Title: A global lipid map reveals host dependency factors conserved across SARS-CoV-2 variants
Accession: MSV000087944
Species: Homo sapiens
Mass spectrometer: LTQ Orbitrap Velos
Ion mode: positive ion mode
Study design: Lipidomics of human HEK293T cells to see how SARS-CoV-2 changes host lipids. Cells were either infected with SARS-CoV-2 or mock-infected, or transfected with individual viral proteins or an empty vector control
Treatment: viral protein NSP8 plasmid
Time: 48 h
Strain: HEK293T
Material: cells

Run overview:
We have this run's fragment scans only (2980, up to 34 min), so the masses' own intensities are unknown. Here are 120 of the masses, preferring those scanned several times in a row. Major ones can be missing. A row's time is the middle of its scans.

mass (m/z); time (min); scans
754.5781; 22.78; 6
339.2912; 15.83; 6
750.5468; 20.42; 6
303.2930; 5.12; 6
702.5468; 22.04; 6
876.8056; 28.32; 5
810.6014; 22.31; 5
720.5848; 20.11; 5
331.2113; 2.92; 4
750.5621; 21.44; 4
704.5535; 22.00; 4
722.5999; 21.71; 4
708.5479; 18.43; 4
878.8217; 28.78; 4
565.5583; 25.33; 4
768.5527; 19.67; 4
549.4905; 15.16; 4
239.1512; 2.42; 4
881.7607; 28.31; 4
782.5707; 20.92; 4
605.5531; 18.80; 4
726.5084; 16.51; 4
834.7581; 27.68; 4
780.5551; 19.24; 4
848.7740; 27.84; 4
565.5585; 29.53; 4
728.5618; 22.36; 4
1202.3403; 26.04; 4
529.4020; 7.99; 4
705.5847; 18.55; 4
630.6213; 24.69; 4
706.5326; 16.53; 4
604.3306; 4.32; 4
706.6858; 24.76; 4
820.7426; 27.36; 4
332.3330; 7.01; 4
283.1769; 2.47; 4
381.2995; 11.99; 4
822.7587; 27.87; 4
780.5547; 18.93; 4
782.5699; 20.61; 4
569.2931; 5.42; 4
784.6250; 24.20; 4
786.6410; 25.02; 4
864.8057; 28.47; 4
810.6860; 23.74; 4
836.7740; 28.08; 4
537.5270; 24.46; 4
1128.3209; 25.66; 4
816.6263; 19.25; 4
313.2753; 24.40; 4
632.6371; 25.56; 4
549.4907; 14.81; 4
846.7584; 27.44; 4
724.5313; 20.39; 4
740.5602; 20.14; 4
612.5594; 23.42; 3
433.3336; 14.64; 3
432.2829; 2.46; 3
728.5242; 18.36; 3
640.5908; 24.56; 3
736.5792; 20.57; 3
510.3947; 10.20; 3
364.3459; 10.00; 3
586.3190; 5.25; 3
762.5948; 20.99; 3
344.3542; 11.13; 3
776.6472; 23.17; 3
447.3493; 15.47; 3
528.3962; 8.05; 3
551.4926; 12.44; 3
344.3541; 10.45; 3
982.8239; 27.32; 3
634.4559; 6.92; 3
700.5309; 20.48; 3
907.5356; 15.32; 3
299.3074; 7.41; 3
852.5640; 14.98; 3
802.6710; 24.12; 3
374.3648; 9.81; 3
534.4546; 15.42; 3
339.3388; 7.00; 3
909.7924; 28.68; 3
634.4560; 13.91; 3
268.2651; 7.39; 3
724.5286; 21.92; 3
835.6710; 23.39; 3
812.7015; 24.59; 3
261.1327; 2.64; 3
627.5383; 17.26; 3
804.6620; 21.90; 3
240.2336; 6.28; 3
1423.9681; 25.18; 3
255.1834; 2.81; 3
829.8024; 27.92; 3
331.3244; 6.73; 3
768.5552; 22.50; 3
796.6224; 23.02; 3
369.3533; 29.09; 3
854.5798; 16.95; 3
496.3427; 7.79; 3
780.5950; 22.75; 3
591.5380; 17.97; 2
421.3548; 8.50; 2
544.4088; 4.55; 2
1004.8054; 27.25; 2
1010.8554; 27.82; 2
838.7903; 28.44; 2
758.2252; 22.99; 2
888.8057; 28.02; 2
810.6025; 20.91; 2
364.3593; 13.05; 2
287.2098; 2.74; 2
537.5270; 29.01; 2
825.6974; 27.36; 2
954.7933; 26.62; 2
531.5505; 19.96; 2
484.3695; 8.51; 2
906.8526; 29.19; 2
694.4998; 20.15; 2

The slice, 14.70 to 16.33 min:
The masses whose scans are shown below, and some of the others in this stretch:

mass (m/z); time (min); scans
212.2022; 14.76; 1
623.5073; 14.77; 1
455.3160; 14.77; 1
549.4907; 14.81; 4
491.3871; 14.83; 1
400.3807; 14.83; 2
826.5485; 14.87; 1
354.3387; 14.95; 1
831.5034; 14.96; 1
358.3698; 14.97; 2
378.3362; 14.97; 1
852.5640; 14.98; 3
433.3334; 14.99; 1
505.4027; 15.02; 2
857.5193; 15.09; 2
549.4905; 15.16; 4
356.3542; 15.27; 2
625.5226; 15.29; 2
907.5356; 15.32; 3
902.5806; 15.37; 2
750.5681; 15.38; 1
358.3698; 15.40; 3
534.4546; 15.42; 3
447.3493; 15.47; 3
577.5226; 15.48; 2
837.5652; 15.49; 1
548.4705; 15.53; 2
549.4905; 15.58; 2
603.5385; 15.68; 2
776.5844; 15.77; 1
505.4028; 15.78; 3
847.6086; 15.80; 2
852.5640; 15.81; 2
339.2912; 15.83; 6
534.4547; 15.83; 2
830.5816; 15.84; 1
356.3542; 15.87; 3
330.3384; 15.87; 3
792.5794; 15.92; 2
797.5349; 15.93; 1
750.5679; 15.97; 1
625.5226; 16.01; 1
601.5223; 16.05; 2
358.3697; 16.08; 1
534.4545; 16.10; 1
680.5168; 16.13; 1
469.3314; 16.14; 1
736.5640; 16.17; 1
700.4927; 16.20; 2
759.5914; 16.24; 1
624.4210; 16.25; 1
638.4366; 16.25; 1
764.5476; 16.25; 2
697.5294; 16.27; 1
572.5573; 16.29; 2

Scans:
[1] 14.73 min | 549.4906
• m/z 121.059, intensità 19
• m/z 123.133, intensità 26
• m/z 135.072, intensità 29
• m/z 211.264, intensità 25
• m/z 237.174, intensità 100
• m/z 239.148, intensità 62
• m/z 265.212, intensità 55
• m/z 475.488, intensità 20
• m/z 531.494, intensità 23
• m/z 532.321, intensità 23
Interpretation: Composition C35H65O4+; not identified further. This scan alone may not settle the call. Much of the strong signal is not assigned to this ion.

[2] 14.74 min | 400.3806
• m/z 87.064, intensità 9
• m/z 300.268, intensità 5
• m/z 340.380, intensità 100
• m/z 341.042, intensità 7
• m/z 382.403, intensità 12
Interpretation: Composition C24H50NO3+; not identified further.

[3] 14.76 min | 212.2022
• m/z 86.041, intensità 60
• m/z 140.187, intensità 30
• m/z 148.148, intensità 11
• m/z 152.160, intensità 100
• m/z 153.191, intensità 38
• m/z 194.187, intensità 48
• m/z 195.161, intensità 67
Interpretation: Tentative composition C13H26NO+. This scan alone may not settle the call. Much of the strong signal is not assigned to this ion.

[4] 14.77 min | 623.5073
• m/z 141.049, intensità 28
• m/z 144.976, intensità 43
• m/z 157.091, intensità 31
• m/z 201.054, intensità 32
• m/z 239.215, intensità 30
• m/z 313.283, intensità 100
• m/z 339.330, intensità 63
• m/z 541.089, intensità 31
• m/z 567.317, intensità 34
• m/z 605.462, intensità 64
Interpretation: Composition C41H67O4+; not identified further. This scan alone may not settle the call. Much of the strong signal is not assigned to this ion.

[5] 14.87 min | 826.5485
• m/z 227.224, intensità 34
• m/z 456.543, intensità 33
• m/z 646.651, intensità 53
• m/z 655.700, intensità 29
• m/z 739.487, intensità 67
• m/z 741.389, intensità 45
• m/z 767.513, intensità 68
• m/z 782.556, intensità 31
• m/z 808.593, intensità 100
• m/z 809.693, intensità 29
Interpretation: Tentative composition C41H81NO13P+. This ion alone may not settle the call.

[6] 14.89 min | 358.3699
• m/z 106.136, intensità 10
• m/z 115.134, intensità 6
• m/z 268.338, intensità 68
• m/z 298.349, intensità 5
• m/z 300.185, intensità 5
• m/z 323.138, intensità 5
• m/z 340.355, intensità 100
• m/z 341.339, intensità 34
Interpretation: Composition C22H48NO2+; not identified further.

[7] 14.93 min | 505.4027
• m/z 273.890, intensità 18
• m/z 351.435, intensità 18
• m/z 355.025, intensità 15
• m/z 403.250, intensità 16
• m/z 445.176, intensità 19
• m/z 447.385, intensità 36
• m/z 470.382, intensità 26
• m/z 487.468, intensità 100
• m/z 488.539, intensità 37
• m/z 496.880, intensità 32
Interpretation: Tentative composition C30H53N2O4+. This scan alone may not settle the call. Much of the strong signal is not assigned to this ion.

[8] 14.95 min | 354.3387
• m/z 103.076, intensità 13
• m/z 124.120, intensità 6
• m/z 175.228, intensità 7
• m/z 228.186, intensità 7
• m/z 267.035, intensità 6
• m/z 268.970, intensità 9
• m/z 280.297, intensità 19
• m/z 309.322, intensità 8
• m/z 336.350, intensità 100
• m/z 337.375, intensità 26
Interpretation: Tentative composition C22H44NO2+. Much of the strong signal is not assigned to this ion.

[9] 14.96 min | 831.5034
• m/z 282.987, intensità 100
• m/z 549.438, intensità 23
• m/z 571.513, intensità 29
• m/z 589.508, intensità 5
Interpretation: A weak lead: PI 32:1, C41H77O13P, [M+Na]+. This scan alone may not settle the call. (p = 0.65).
Peak formulas, by exact mass: 549.438: C30H61O8+; 571.513: C38H67O3+; 589.508: C34H69O7+

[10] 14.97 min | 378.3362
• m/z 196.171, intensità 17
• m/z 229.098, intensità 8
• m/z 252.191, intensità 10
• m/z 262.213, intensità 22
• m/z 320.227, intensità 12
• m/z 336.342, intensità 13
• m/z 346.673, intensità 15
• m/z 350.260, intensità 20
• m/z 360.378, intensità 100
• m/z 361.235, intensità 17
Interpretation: Composition C22H45NNaO2+; not identified further. This ion alone may not settle the call. Much of the strong signal is not assigned to this ion.

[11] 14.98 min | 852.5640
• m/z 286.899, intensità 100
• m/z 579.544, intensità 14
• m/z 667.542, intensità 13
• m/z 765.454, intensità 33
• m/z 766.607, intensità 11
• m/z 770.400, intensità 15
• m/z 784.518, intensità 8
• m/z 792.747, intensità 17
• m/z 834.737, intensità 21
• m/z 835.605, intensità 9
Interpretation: Tentative composition C43H83NO13P+. This ion alone may not settle the call. Much of the strong signal is not assigned to this ion.

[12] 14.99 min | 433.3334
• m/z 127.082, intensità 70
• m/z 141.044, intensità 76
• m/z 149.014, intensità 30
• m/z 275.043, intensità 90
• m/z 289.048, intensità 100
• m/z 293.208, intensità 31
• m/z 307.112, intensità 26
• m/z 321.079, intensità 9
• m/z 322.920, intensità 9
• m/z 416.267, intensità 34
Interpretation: Composition C27H45O4+; not identified further. This scan alone may not settle the call. Much of the strong signal is not assigned to this ion.

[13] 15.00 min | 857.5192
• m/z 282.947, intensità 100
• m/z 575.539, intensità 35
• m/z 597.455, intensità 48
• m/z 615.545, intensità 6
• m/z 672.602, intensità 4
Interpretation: Likely formula C43H79O13P ([M+Na]+, ion C43H79NaO13P+). (p = 0.79). Likely class: Glycerophospholipids. This scan alone may not settle the call.
Peak formulas, by exact mass: 282.947: C4H5NaO11P+; 575.539: C36H72NaO3+

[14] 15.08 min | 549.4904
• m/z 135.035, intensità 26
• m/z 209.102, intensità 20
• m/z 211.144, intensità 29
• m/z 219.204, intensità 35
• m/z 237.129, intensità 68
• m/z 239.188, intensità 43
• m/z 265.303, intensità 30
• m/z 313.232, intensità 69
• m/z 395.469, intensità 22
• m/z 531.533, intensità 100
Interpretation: Composition C35H65O4+; not identified further. This scan alone may not settle the call. Much of the strong signal is not assigned to this ion.

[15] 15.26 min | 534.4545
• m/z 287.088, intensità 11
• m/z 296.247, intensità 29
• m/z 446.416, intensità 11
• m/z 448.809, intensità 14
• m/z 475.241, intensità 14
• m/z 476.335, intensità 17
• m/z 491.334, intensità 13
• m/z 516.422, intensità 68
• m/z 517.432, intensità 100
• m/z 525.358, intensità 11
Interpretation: Tentative composition C33H60NO4+. Much of the strong signal is not assigned to this ion.

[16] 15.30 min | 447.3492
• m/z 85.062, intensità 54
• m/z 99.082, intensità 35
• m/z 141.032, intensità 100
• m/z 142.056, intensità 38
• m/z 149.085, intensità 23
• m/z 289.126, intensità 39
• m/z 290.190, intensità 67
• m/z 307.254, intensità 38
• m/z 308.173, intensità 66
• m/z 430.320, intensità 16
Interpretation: Tentative composition C28H47O4+. This scan alone may not settle the call. Much of the strong signal is not assigned to this ion.

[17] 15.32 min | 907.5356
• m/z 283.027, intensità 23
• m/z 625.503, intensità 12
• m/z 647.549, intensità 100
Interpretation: Probably PI 38:5, C47H81O13P, as [M+Na]+. (p = 0.81).
Peak formulas, by exact mass: 647.549: C37H75O8+

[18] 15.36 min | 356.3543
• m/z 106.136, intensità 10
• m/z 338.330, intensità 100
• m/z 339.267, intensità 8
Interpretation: Composition C22H46NO2+; not identified further. Much of the strong signal is not assigned to this ion.

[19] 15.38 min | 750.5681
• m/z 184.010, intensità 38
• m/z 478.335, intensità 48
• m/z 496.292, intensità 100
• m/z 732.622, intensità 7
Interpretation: Tentative composition C40H81NO9P+. This scan alone may not settle the call. Much of the strong signal is not assigned to this ion.

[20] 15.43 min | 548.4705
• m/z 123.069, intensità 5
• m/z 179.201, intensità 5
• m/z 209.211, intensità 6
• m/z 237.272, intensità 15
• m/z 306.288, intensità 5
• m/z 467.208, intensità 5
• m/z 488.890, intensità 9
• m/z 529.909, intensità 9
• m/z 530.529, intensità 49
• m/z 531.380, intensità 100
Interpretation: Tentative composition C34H62NO4+. This scan alone may not settle the call. Much of the strong signal is not assigned to this ion.

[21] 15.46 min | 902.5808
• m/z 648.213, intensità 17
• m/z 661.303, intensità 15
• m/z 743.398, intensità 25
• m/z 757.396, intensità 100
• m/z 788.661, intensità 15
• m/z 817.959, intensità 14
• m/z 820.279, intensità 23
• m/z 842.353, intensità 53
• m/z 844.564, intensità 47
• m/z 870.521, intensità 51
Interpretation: Appears at about the same time as scan 17, and together they fit one molecule, C47H81O13P, as [M+Na]+ there and [M+NH4]+ here. The ion is then C47H85NO13P+.

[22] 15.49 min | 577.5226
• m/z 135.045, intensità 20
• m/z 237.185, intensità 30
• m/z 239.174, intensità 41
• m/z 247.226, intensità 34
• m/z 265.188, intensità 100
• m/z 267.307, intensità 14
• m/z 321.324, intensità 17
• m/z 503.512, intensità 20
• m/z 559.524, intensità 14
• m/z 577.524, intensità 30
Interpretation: Composition C37H69O4+; not identified further. This scan alone may not settle the call. Much of the strong signal is not assigned to this ion.

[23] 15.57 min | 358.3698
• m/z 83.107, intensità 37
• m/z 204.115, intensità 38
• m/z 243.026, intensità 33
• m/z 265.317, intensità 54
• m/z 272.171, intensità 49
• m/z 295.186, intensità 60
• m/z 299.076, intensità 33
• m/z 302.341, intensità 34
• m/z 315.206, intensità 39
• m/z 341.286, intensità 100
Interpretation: Tentative composition C22H48NO2+.

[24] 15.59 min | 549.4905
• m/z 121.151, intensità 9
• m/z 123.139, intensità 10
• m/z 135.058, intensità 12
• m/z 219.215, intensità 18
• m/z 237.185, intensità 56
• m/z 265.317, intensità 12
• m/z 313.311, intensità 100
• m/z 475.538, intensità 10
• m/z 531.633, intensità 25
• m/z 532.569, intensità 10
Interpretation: Tentative composition C35H65O4+. (p = 0.82).
Peak formulas, by exact mass: 237.185: C15H25O2+; 313.311: C20H41O2+

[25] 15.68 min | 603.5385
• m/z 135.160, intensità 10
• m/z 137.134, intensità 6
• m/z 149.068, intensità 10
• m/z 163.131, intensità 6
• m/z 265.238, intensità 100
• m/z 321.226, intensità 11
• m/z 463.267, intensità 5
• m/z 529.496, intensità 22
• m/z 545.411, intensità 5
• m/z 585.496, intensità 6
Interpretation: Composition C39H71O4+; not identified further. This scan alone may not settle the call. Much of the strong signal is not assigned to this ion.

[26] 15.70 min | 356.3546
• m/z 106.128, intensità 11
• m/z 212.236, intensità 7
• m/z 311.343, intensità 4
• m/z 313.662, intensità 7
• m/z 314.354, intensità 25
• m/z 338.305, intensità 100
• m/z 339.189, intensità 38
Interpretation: Tentative composition C22H46NO2+. Much of the strong signal is not assigned to this ion.

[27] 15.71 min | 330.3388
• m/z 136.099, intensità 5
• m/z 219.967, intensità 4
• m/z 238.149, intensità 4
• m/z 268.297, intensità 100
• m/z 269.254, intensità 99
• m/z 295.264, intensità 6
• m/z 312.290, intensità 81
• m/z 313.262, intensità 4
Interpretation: Tentative composition C20H44NO2+. This scan alone may not settle the call. Much of the strong signal is not assigned to this ion.

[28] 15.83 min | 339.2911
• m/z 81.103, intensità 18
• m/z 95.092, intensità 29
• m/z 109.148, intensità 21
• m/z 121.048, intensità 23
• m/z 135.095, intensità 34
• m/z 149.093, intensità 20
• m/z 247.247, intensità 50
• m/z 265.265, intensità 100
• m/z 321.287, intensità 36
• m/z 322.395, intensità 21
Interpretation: Composition C21H39O3+; not identified further. This scan alone may not settle the call. Much of the strong signal is not assigned to this ion.

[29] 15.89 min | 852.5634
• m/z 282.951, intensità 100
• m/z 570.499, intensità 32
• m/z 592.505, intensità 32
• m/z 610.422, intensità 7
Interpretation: Tentative composition C43H83NO13P+. This scan alone may not settle the call. (p = 0.76).
Peak formulas, by exact mass: 282.951: C6H4O11P+

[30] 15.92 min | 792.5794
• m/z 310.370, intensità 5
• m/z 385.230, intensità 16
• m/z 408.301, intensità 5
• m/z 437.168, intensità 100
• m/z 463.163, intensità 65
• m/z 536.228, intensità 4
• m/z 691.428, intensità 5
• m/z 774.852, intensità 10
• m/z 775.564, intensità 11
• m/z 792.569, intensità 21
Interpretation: Tentative composition C42H83NO10P+. This scan alone may not settle the call. Much of the strong signal is not assigned to this ion.

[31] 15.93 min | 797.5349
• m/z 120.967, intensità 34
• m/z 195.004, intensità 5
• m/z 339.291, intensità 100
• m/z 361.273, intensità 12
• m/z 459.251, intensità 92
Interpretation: Tentative composition C42H79NaO10P+.
Peak formulas, by exact mass: 195.004: C3H9NaO6P+; 339.291: C21H39O3+; 361.273: C21H38NaO3+; 459.251: C21H41NaO7P+

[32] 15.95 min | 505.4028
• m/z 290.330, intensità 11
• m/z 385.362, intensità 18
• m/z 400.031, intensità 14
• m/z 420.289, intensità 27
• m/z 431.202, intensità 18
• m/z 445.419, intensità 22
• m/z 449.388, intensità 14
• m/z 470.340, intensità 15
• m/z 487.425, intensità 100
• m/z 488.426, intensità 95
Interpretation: Tentative composition C30H53N2O4+. This scan alone may not settle the call. Much of the strong signal is not assigned to this ion.

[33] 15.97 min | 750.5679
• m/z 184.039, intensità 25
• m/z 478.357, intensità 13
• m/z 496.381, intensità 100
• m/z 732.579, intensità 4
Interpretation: Tentative composition C40H81NO9P+.

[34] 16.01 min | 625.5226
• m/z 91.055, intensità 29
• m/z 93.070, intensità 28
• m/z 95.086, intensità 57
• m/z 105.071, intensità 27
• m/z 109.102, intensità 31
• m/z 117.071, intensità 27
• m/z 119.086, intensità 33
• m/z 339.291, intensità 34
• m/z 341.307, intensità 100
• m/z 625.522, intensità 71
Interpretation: Tentative composition C41H69O4+.
Peak formulas, by exact mass: 91.055: C7H7+; 93.070: C7H9+; 95.086: C7H11+; 105.071: C8H9+; 109.102: C8H13+; 117.071: C9H9+; 119.086: C9H11+; 339.291: C21H39O3+; 341.307: C21H41O3+; 625.522: C41H69O4+ (precursor)

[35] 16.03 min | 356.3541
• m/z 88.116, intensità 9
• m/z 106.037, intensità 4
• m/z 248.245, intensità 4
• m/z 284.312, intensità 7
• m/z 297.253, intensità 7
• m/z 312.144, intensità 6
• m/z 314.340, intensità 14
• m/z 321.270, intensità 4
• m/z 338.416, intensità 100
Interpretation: Composition C22H46NO2+; not identified further. Much of the strong signal is not assigned to this ion.

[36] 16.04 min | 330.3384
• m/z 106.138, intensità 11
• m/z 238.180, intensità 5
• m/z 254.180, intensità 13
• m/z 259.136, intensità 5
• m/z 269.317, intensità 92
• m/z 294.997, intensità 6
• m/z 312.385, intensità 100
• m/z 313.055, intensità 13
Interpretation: Tentative composition C20H44NO2+. Much of the strong signal is not assigned to this ion.

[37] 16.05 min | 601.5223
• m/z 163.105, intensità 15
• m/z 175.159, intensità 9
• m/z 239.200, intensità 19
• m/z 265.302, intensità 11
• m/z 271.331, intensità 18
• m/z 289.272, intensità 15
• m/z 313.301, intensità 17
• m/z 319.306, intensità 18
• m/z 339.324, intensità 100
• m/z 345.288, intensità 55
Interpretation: Composition C39H69O4+; not identified further. This scan alone may not settle the call. Much of the strong signal is not assigned to this ion.

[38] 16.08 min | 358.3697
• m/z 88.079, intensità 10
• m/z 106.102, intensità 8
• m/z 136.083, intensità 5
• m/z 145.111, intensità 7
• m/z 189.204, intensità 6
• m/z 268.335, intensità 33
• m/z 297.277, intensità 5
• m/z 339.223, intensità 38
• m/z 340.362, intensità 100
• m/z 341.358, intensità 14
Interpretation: Tentative composition C22H48NO2+.

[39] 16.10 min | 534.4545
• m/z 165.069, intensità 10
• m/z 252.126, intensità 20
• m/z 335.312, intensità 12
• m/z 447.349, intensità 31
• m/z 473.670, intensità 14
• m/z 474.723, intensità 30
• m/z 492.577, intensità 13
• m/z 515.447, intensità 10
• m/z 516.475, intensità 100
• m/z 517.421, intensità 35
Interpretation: Tentative composition C33H60NO4+. Much of the strong signal is not assigned to this ion.

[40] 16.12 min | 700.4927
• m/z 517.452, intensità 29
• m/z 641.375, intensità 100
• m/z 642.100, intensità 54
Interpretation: Tentative composition C36H72NNaO8P+. Much of the strong signal is not assigned to this ion.

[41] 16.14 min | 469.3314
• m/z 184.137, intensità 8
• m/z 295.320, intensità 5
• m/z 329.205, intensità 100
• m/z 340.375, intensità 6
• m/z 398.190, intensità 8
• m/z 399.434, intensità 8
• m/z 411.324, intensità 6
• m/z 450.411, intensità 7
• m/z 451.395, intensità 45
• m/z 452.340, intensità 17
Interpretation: Tentative composition C28H46NaO4+. This ion alone may not settle the call. Much of the strong signal is not assigned to this ion.

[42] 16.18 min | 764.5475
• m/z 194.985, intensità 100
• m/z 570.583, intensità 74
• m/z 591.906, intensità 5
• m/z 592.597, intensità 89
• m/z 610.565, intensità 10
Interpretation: Tentative composition C40H79NO10P+. This scan alone may not settle the call. (p = 0.75).
Peak formulas, by exact mass: 570.583: C36H76NO3+ (C4H3O7P lost)

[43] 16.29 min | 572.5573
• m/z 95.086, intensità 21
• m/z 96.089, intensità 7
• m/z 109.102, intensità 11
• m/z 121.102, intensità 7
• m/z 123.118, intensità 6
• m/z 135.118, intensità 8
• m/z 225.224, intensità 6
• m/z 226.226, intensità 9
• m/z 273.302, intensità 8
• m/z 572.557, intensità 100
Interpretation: Fragments with one fitting formula: 135.118 C10H15+, 123.118 C9H15+, 121.102 C9H13+, 109.102 C8H13+, 95.086 C7H11+.

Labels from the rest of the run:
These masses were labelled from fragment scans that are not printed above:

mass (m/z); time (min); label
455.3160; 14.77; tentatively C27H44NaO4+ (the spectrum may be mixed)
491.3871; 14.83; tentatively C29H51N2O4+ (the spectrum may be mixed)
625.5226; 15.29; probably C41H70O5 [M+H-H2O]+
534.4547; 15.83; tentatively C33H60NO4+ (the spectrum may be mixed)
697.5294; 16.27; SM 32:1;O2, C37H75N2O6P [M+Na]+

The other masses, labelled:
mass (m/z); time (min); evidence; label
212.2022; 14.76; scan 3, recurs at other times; tentatively C13H26NO+ (the spectrum may be mixed) (perhaps background, or a peak's tail)
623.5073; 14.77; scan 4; probably C41H67O4+ (the spectrum may be mixed)
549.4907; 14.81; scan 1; probably C35H65O4+ (the spectrum may be mixed)
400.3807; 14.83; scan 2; probably C24H50NO3+
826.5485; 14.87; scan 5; tentatively C41H81NO13P+
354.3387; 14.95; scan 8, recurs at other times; tentatively C22H44NO2+ (the spectrum may be mixed) (perhaps background, or a peak's tail)
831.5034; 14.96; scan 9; tentatively PI 32:1, C41H77O13P [M+Na]+
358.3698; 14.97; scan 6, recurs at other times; probably C22H48NO2+ (perhaps background, or a peak's tail)
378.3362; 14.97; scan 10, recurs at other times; probably C22H45NNaO2+ (the spectrum may be mixed) (perhaps background, or a peak's tail)
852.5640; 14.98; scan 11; tentatively C43H83NO13P+ (the spectrum may be mixed)
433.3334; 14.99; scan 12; probably C27H45O4+ (the spectrum may be mixed)
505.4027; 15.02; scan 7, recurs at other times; tentatively C30H53N2O4+ (the spectrum may be mixed) (perhaps background, or a peak's tail)
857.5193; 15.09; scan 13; probably C43H79O13P [M+Na]+
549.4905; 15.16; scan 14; probably C35H65O4+ (the spectrum may be mixed)
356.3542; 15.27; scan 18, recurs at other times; probably C22H46NO2+ (the spectrum may be mixed) (perhaps background, or a peak's tail)
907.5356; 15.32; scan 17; likely PI 38:5, C47H81O13P [M+Na]+
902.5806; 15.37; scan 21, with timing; probably [M+NH4]+ of the molecule that gives 907.5356 (likely PI 38:5)
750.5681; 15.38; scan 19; tentatively C40H81NO9P+ (the spectrum may be mixed)
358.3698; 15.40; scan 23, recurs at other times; tentatively C22H48NO2+ (perhaps background, or a peak's tail)
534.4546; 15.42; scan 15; tentatively C33H60NO4+ (the spectrum may be mixed)
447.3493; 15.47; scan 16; tentatively C28H47O4+ (the spectrum may be mixed)
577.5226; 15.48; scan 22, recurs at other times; probably C37H69O4+ (the spectrum may be mixed) (perhaps background, or a peak's tail)
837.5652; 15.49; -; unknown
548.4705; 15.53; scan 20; tentatively C34H62NO4+ (the spectrum may be mixed)
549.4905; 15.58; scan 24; tentatively C35H65O4+
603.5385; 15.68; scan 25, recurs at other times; probably C39H71O4+ (the spectrum may be mixed) (perhaps background, or a peak's tail)
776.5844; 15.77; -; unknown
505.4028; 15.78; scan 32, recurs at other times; tentatively C30H53N2O4+ (the spectrum may be mixed) (perhaps background, or a peak's tail)
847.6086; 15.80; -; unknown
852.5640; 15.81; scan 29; tentatively C43H83NO13P+
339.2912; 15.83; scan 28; probably C21H39O3+ (the spectrum may be mixed)
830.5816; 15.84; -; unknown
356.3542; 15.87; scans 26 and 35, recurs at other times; tentatively C22H46NO2+ (the spectrum may be mixed) (perhaps background, or a peak's tail)
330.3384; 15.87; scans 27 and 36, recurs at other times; tentatively C20H44NO2+ (the spectrum may be mixed) (perhaps background, or a peak's tail)
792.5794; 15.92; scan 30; tentatively C42H83NO10P+ (the spectrum may be mixed)
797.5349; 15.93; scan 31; tentatively C42H79NaO10P+
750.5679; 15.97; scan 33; tentatively C40H81NO9P+
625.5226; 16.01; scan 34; tentatively C41H69O4+
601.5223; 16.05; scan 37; probably C39H69O4+ (the spectrum may be mixed)
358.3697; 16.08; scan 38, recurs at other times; tentatively C22H48NO2+ (perhaps background, or a peak's tail)
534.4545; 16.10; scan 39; tentatively C33H60NO4+ (the spectrum may be mixed)
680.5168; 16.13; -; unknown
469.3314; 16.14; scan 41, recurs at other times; tentatively C28H46NaO4+ (the spectrum may be mixed) (perhaps background, or a peak's tail)
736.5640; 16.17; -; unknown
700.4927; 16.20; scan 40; tentatively C36H72NNaO8P+ (the spectrum may be mixed)
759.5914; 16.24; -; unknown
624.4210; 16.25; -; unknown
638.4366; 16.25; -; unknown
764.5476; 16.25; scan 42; tentatively C40H79NO10P+
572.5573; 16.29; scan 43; unknown

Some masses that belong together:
- At 15.32 min, 2 masses probably come from one molecule, likely PI 38:5 (C47H81O13P): 907.5356 [M+Na]+ and 902.5806 [M+NH4]+.